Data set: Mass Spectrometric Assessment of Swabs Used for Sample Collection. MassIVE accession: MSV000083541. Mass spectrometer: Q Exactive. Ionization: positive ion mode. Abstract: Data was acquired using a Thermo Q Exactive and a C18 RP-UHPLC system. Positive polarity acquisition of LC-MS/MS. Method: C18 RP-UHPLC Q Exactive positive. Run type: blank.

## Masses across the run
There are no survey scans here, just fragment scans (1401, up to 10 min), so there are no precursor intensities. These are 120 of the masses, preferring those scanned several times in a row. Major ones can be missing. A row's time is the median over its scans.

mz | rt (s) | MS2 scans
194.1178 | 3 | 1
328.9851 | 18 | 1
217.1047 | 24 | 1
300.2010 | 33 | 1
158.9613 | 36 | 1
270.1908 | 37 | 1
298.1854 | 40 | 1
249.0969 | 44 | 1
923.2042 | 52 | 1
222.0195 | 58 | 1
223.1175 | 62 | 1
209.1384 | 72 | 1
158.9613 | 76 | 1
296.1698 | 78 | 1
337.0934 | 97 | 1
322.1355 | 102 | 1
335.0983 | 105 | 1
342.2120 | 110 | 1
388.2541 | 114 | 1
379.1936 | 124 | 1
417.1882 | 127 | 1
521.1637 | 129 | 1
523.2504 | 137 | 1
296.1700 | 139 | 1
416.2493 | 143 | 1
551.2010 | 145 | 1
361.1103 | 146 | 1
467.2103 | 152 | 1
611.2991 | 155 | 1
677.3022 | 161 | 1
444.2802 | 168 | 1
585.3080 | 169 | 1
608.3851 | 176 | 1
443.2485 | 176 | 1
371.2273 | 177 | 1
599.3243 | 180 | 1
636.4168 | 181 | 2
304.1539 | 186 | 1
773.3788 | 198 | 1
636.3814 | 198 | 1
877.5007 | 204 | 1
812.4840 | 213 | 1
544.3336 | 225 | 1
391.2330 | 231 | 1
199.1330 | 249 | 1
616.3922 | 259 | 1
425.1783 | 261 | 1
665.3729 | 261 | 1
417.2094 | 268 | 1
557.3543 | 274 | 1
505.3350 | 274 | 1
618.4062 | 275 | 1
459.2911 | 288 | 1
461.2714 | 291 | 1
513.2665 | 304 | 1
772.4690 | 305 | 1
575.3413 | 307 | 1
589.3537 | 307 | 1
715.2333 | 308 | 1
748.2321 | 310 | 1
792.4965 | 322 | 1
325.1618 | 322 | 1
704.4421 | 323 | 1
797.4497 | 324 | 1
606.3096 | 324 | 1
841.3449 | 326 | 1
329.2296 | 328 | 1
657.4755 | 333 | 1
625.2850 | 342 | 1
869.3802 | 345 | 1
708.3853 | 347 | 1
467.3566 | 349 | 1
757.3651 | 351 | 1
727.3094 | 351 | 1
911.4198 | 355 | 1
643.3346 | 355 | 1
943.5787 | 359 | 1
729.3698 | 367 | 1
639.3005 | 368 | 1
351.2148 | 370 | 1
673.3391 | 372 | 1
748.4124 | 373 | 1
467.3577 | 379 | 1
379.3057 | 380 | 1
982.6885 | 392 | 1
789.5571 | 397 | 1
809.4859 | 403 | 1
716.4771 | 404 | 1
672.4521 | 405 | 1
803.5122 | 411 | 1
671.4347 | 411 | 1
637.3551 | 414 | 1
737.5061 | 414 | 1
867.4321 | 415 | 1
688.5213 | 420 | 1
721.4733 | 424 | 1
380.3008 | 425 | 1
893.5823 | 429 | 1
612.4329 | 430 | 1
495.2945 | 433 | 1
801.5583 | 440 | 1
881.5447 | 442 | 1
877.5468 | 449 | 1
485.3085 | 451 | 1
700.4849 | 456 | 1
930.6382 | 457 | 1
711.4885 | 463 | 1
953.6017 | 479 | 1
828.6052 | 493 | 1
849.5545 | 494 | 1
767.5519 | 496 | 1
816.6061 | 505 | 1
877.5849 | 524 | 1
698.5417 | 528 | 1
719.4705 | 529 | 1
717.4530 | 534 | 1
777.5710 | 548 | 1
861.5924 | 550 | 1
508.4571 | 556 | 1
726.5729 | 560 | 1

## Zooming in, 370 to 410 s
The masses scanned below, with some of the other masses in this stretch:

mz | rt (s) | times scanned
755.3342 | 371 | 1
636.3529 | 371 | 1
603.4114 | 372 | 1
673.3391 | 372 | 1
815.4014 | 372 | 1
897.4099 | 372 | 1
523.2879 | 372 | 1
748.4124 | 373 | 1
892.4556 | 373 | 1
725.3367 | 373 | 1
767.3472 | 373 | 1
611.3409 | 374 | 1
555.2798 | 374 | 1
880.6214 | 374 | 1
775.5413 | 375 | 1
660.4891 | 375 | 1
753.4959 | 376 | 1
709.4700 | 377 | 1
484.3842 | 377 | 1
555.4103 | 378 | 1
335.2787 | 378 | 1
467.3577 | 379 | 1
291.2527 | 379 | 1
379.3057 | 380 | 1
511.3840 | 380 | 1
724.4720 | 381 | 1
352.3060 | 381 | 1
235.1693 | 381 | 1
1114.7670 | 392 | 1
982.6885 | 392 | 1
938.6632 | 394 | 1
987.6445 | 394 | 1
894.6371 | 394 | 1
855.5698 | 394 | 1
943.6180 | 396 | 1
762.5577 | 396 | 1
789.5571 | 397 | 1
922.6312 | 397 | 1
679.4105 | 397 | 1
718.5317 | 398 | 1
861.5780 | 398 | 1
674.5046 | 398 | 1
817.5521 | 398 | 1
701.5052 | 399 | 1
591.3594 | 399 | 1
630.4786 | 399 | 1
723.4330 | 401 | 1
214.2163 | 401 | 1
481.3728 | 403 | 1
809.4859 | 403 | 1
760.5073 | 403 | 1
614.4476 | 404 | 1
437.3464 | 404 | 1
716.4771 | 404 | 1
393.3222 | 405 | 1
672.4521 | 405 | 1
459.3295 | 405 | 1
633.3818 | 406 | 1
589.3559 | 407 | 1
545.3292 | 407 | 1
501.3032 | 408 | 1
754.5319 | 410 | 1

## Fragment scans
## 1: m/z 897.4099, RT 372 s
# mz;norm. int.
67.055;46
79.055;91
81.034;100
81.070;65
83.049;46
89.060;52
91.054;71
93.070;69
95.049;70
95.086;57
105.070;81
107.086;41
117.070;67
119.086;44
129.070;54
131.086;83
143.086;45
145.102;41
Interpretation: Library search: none. No formula scored well. Small ions: 131.086 C10H11+, 105.070 C8H9+, 91.054 C7H7+, 81.034 C5H5O+, 79.055 C6H7+. Commonly read as 91.054 (benzyl or tropylium), though other structures fit.

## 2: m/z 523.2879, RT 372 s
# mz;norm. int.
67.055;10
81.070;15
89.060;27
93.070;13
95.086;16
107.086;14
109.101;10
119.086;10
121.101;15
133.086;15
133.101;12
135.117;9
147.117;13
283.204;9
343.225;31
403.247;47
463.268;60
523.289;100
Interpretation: Assigned ions: 343.225 C20H32NaO3+, 95.086 C7H11+, 89.060 C4H9O2+, 81.070 C6H9+. Ion C26H44NaO9+, likely [M+Na]+ of C26H44O9; structure open.

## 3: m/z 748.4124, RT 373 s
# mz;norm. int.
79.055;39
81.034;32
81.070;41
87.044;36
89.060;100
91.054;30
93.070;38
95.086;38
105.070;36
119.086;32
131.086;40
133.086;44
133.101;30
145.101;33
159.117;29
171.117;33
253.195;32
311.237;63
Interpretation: Ion C36H62NO15+, likely [M+NH4]+ of C36H58O15; structure open. A better scan would help confirm this.

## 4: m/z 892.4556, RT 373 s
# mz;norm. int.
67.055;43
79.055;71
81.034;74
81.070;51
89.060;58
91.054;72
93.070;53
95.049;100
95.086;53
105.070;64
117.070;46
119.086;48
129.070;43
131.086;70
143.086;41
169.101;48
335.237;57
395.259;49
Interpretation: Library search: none. No formula scored well. Small ions: 131.086 C10H11+, 95.049 C6H7O+, 91.054 C7H7+, 81.034 C5H5O+, 79.055 C6H7+. Commonly read as 91.054 (benzyl or tropylium), though other structures fit.

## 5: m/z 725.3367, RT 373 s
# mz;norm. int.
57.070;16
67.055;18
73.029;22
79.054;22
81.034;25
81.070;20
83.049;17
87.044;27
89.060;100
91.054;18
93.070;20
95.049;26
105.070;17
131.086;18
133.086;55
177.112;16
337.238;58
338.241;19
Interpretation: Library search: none. Formula candidates: C36H53O15+ 0.63. If right, neutral C36H52O15, [M+H]+. If C36H53O15+: fragment formulas: 337.238 C20H33O4+, 89.060 C4H9O2+, 87.044 C4H7O2+.

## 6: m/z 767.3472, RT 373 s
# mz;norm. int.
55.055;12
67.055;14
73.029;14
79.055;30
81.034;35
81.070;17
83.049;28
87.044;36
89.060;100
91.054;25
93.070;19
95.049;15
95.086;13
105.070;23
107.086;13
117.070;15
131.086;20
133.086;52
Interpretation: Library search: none. No formula scored well. Small ions: 89.060 C4H9O2+, 87.044 C4H7O2+, 83.049 C5H7O+, 81.034 C5H5O+, 79.055 C6H7+. Commonly read as 89.060 (polyethylene glycol unit), though other structures fit.

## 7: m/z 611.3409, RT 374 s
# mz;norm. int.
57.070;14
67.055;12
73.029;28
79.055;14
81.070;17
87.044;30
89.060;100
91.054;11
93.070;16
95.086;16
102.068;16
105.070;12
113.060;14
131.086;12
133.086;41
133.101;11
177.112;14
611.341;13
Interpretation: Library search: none. Formula candidates: C32H51O11+ 0.24. Small ions: 95.086 C7H11+, 89.060 C4H9O2+, 87.044 C4H7O2+, 81.070 C6H9+, 73.029 C3H5O2+. Commonly read as 89.060 (polyethylene glycol unit), though other structures fit.

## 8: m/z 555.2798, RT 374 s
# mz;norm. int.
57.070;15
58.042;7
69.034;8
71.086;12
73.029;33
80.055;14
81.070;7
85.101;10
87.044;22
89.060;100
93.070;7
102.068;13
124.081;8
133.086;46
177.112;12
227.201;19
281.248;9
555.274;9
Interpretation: Best ion formula, uncertain: C26H44NaO11+. This ion alone may not settle the call.

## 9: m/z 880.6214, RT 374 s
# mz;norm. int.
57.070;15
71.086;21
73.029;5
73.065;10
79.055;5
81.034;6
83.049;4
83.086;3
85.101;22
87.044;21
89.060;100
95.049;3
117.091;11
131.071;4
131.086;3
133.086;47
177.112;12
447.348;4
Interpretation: Ion C42H90NO17+, likely [M+NH4]+ of C42H86O17; structure open.
Structure candidates for C42H86O17 [M+NH4]+, most likely first: CCCCCCCCCCOCCOCCOCCOCCOCCOCCOCCOCCOCCOCCOCCOCCOCCOCCOCCOCCO, p=0.28 | something else, p=0.72

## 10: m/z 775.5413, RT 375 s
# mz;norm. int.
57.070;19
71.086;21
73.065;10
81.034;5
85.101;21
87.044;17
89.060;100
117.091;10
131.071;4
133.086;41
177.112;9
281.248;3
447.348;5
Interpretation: Fragments: 89.060 C4H9O2+, 85.101 C6H13+. Ion C38H79O15+, likely [M+H]+ of C38H78O15; structure open.
Structure candidates for C38H78O15 [M+H]+, most likely first: CCCCCCCCCCOCCOCCOCCOCCOCCOCCOCCOCCOCCOCCOCCOCCOCCOCCO, p=0.37 | something else, p=0.63

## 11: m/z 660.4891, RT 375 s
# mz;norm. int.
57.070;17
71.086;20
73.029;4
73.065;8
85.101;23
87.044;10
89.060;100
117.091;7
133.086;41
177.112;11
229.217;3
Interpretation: Assigned product ions: 89.060 C4H9O2+, 85.101 C6H13+, 71.086 C5H11+, 57.070 C4H9+. Tentatively CCCCCCCCCCOCCOCCOCCOCCOCCOCCOCCOCCOCCOCCOCCO or a related isomer (C32H66O12, [M+NH4]+). Class: Organooxygen compounds.

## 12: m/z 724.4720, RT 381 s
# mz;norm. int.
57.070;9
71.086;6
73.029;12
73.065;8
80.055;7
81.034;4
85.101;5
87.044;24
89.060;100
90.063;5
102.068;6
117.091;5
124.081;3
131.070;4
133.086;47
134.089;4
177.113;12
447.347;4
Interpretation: Fragments: 89.060 C4H9O2+, 87.044 C4H7O2+. Best ion formula, uncertain: C32H70NO16+.
Structure candidates for C32H66O16 [M+NH4]+, most likely first: OCCOCCOCCOCCOCCOCCOCCOCCCCOCCOCCOCCOCCOCCOCCOCCO (in silico), p=0.11 | CCOCCOCCOCCOCCOCCOCCOCCOCCOCCOCCOCCOCCOCCOCCOCCO, p=0.04 | something else, p=0.85

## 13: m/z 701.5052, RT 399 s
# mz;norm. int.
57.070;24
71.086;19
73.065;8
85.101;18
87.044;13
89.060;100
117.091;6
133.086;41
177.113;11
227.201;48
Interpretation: Assigned product ions: 227.201 C14H27O2+, 89.060 C4H9O2+. Ion formula C35H73O13+; adduct and structure open. Class: Organooxygen compounds.

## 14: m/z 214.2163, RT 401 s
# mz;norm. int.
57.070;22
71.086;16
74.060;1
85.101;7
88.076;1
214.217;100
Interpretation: Ion formula C13H28NO+; adduct and structure open.

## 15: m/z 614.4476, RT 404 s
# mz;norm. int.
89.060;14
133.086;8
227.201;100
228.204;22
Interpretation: Peaks explained: 227.201 C14H27O2+, 89.060 C4H9O2+. Tentatively CCCCCCCCCCCC(=O)OCCOCCOCCOCCOCCOCCOCCOCCOCCO or a related isomer (C30H60O11, [M+NH4]+).

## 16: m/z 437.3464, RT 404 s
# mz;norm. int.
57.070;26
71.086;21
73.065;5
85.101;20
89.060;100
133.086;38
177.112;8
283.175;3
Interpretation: Fragments: 89.060 C4H9O2+, 85.101 C6H13+, 71.086 C5H11+, 57.070 C4H9+. Tentatively CCCCCCCCCCCOCCOCCOCCOCCOCCOCCO or a related isomer (C23H48O7, [M+H]+). Class: Organooxygen compounds.

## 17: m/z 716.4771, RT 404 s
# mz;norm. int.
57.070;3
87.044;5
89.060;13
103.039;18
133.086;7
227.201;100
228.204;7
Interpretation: Fragments: 227.201 C14H27O2+, 103.039 C4H7O3+, 89.060 C4H9O2+, 87.044 C4H7O2+. Tentatively CCCCCCCCCCCC(=O)OCCOCCOCCOCCOCCOCCOCCOCCOCCOCCOCC(=O)O or a related isomer (C34H66O14, [M+NH4]+). Class: Carboxylic acids and derivatives.

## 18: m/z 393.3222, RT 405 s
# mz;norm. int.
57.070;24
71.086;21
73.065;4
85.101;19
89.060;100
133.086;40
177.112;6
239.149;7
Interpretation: Peaks explained: 71.086 C5H11+, 57.070 C4H9+. [M+H]+ of C21H44O6; probably 2-[2-[2-[2-(2-undecoxyethoxy)ethoxy]ethoxy]ethoxy]ethanol, CCCCCCCCCCCOCCOCCOCCOCCOCCO or a near isomer. Class: Organooxygen compounds.

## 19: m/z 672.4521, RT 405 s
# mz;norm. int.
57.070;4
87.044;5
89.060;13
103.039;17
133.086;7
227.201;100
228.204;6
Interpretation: [M+NH4]+ of C32H62O13; probably CCCCCCCCCCCC(=O)OCCOCCOCCOCCOCCOCCOCCOCCOCCOCC(=O)O or a near isomer. Class: Carboxylic acids and derivatives.

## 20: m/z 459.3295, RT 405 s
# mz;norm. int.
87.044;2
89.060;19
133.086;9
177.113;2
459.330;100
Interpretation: Appears at about the same time as scan 16, and together they fit one molecule, C23H48O7, as [M+H]+ there and [M+Na]+ here. Tentatively CCCCCCCCCCCOCCOCCOCCOCCOCCOCCO or a related isomer (C23H48O7, [M+Na]+). Class: Organooxygen compounds. This ion alone may not settle the call.

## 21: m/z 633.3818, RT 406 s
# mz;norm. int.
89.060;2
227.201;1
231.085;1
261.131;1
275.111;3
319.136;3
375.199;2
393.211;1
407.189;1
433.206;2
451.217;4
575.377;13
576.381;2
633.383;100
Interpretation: Fragments: 433.206 C18H34NaO10+, 319.136 C12H24NaO8+, 275.111 C10H20NaO7+. [M+Na]+ of C30H58O12; probably CCCCCCCCCCCC(=O)OCCOCCOCCOCCOCCOCCOCCOCCOCC(=O)O or a near isomer. Class: Carboxylic acids and derivatives.

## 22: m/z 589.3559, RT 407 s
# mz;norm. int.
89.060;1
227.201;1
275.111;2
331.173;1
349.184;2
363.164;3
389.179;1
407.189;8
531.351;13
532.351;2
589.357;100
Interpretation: Peaks explained: 531.351 C26H52NaO9+, 407.189 C16H32NaO10+, 363.164 C14H28NaO9+. [M+Na]+ of C28H54O11; probably CCCCCCCCCCCC(=O)OCCOCCOCCOCCOCCOCCOCCOCC(=O)O or a near isomer. Class: Carboxylic acids and derivatives.

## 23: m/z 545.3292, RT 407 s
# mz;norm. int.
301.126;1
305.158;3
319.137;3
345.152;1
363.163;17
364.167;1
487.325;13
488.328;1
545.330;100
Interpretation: Fragments: 487.325 C24H48NaO8+, 363.163 C14H28NaO9+, 319.137 C12H24NaO8+, 305.158 C12H26NaO7+. Tentatively CCCCCCCCCCCC(=O)OCCOCCOCCOCCOCCOCCOCC(=O)O or a related isomer (C26H50O10, [M+Na]+).

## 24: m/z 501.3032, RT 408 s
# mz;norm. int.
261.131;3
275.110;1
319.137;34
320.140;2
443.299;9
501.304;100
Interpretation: Assigned product ions: 443.299 C22H44NaO7+, 319.137 C12H24NaO8+, 261.131 C10H22NaO6+. [M+Na]+ of C24H46O9; probably CCCCCCCCCCCC(=O)OCCOCCOCCOCCOCCOCC(=O)O or a near isomer. Class: Carboxylic acids and derivatives.

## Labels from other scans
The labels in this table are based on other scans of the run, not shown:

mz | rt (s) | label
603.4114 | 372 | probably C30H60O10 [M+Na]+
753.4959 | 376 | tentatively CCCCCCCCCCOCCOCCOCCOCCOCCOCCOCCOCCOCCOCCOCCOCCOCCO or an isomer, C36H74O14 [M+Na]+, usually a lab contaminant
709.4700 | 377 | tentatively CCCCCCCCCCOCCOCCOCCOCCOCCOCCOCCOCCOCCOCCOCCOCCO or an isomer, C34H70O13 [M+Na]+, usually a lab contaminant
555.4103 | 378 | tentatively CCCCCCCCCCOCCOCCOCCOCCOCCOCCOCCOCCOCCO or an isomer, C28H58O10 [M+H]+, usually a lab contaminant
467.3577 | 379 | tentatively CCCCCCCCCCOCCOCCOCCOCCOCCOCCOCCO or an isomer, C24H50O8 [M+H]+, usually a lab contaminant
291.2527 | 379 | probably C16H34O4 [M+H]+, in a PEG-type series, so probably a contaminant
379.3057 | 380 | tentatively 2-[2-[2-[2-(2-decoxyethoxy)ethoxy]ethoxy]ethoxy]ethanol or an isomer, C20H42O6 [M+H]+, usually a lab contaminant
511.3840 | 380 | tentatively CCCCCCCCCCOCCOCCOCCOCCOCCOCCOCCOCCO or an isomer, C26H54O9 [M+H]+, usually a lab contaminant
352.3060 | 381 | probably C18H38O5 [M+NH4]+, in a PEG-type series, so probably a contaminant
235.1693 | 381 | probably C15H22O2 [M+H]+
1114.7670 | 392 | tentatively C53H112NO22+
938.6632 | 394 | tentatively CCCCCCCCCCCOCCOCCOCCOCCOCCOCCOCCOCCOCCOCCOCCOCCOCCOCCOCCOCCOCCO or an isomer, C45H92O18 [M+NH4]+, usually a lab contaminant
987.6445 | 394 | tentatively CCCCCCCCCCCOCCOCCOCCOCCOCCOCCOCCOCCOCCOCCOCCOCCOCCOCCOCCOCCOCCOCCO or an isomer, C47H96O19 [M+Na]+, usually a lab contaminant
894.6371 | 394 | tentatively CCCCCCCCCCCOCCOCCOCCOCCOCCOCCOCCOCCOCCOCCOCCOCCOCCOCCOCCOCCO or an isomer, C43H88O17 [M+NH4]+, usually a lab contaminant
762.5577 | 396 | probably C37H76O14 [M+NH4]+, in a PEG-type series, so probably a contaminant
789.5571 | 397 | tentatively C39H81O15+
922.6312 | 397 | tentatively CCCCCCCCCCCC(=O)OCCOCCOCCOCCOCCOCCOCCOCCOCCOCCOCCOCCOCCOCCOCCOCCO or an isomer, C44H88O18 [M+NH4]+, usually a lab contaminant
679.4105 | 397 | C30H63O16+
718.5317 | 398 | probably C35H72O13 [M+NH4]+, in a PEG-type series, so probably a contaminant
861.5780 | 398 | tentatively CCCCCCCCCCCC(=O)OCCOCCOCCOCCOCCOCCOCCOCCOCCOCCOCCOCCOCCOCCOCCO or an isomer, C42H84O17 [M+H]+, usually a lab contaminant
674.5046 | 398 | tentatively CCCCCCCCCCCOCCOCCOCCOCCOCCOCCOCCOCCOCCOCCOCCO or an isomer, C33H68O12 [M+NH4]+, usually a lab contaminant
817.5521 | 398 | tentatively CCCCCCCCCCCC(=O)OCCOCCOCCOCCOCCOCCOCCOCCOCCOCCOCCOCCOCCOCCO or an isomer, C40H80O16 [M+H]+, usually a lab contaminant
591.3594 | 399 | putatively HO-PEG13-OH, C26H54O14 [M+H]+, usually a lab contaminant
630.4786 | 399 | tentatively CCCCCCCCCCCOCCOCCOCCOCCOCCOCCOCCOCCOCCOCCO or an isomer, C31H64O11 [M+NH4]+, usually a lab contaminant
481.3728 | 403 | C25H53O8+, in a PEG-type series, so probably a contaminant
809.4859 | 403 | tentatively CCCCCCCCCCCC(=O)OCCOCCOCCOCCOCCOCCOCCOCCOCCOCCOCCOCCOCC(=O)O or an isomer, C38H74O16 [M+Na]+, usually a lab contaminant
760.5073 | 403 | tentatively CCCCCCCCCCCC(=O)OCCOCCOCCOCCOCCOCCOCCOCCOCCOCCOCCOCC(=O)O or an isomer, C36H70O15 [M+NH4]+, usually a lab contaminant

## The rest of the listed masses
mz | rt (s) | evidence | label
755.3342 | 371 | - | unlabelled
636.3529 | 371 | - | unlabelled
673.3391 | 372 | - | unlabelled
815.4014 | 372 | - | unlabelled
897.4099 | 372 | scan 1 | unlabelled
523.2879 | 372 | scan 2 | probably C26H44O9 [M+Na]+
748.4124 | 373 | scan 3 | probably C36H58O15 [M+NH4]+
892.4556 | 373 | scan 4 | unlabelled
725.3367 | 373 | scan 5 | unlabelled
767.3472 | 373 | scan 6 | unlabelled
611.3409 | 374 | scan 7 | unlabelled
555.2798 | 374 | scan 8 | tentatively C26H44NaO11+
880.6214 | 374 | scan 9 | probably C42H86O17 [M+NH4]+
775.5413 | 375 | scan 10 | probably C38H78O15 [M+H]+
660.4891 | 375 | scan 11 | tentatively CCCCCCCCCCOCCOCCOCCOCCOCCOCCOCCOCCOCCOCCOCCO or an isomer, C32H66O12 [M+NH4]+, usually a lab contaminant
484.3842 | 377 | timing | probably [M+NH4]+ of the molecule that gives 467.3577 (tentatively CCCCCCCCCCOCCOCCOCCOCCOCCOCCOCCO or an isomer), usually a lab contaminant
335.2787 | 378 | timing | probably [M+H]+ of the molecule that gives 352.3060 (C18H38O5), in a PEG-type series, so probably a contaminant
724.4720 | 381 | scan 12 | tentatively C32H70NO16+
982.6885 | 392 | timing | probably [M+NH4]+ of the molecule that gives 987.6445 (C47H96O19), usually a lab contaminant
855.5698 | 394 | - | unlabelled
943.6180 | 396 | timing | probably [M+Na]+ of the molecule that gives 938.6632 (C45H92O18), usually a lab contaminant
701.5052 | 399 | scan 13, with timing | probably [M+H]+ of the molecule that gives 718.5317 (C35H72O13), in a PEG-type series, so probably a contaminant
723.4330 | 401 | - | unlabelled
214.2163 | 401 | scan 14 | C13H28NO+
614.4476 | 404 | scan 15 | tentatively CCCCCCCCCCCC(=O)OCCOCCOCCOCCOCCOCCOCCOCCOCCO or an isomer, C30H60O11 [M+NH4]+, usually a lab contaminant
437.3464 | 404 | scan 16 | tentatively CCCCCCCCCCCOCCOCCOCCOCCOCCOCCO or an isomer, C23H48O7 [M+H]+, usually a lab contaminant
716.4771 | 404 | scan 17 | tentatively CCCCCCCCCCCC(=O)OCCOCCOCCOCCOCCOCCOCCOCCOCCOCCOCC(=O)O or an isomer, C34H66O14 [M+NH4]+, usually a lab contaminant
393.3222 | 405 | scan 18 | likely 2-[2-[2-[2-(2-undecoxyethoxy)ethoxy]ethoxy]ethoxy]ethanol or an isomer, C21H44O6 [M+H]+, usually a lab contaminant
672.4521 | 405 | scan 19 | likely CCCCCCCCCCCC(=O)OCCOCCOCCOCCOCCOCCOCCOCCOCCOCC(=O)O or an isomer, C32H62O13 [M+NH4]+, usually a lab contaminant
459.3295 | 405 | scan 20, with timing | probably [M+Na]+ of the molecule that gives 437.3464 (tentatively CCCCCCCCCCCOCCOCCOCCOCCOCCOCCO or an isomer), usually a lab contaminant
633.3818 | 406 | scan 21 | likely CCCCCCCCCCCC(=O)OCCOCCOCCOCCOCCOCCOCCOCCOCC(=O)O or an isomer, C30H58O12 [M+Na]+, usually a lab contaminant
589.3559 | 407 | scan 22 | likely CCCCCCCCCCCC(=O)OCCOCCOCCOCCOCCOCCOCCOCC(=O)O or an isomer, C28H54O11 [M+Na]+, usually a lab contaminant
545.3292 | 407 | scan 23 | tentatively CCCCCCCCCCCC(=O)OCCOCCOCCOCCOCCOCCOCC(=O)O or an isomer, C26H50O10 [M+Na]+, usually a lab contaminant
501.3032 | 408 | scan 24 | likely CCCCCCCCCCCC(=O)OCCOCCOCCOCCOCCOCC(=O)O or an isomer, C24H46O9 [M+Na]+, usually a lab contaminant
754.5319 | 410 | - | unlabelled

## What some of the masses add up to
- At 379 s, 2 masses probably come from one molecule, tentatively CCCCCCCCCCOCCOCCOCCOCCOCCOCCOCCO or an isomer (C24H50O8), usually a lab contaminant: 467.3577 [M+H]+ and 484.3842 [M+NH4]+.
- At 381 s, 2 masses probably come from one molecule, C18H38O5, in a PEG-type series, so probably a contaminant: 352.3060 [M+NH4]+ and 335.2787 [M+H]+.
- At 394 s, 2 masses probably come from one molecule, tentatively CCCCCCCCCCCOCCOCCOCCOCCOCCOCCOCCOCCOCCOCCOCCOCCOCCOCCOCCOCCOCCO or an isomer (C45H92O18), usually a lab contaminant: 938.6632 [M+NH4]+ and 943.6180 [M+Na]+.
- At 394 s, 2 masses probably come from one molecule, tentatively CCCCCCCCCCCOCCOCCOCCOCCOCCOCCOCCOCCOCCOCCOCCOCCOCCOCCOCCOCCOCCOCCO or an isomer (C47H96O19), usually a lab contaminant: 987.6445 [M+Na]+ and 982.6885 [M+NH4]+.
- At 398 s, 2 masses probably come from one molecule, C35H72O13, in a PEG-type series, so probably a contaminant: 718.5317 [M+NH4]+ and 701.5052 [M+H]+.
- At 404 s, 2 masses probably come from one molecule, tentatively CCCCCCCCCCCOCCOCCOCCOCCOCCOCCO or an isomer (C23H48O7), usually a lab contaminant: 437.3464 [M+H]+ and 459.3295 [M+Na]+.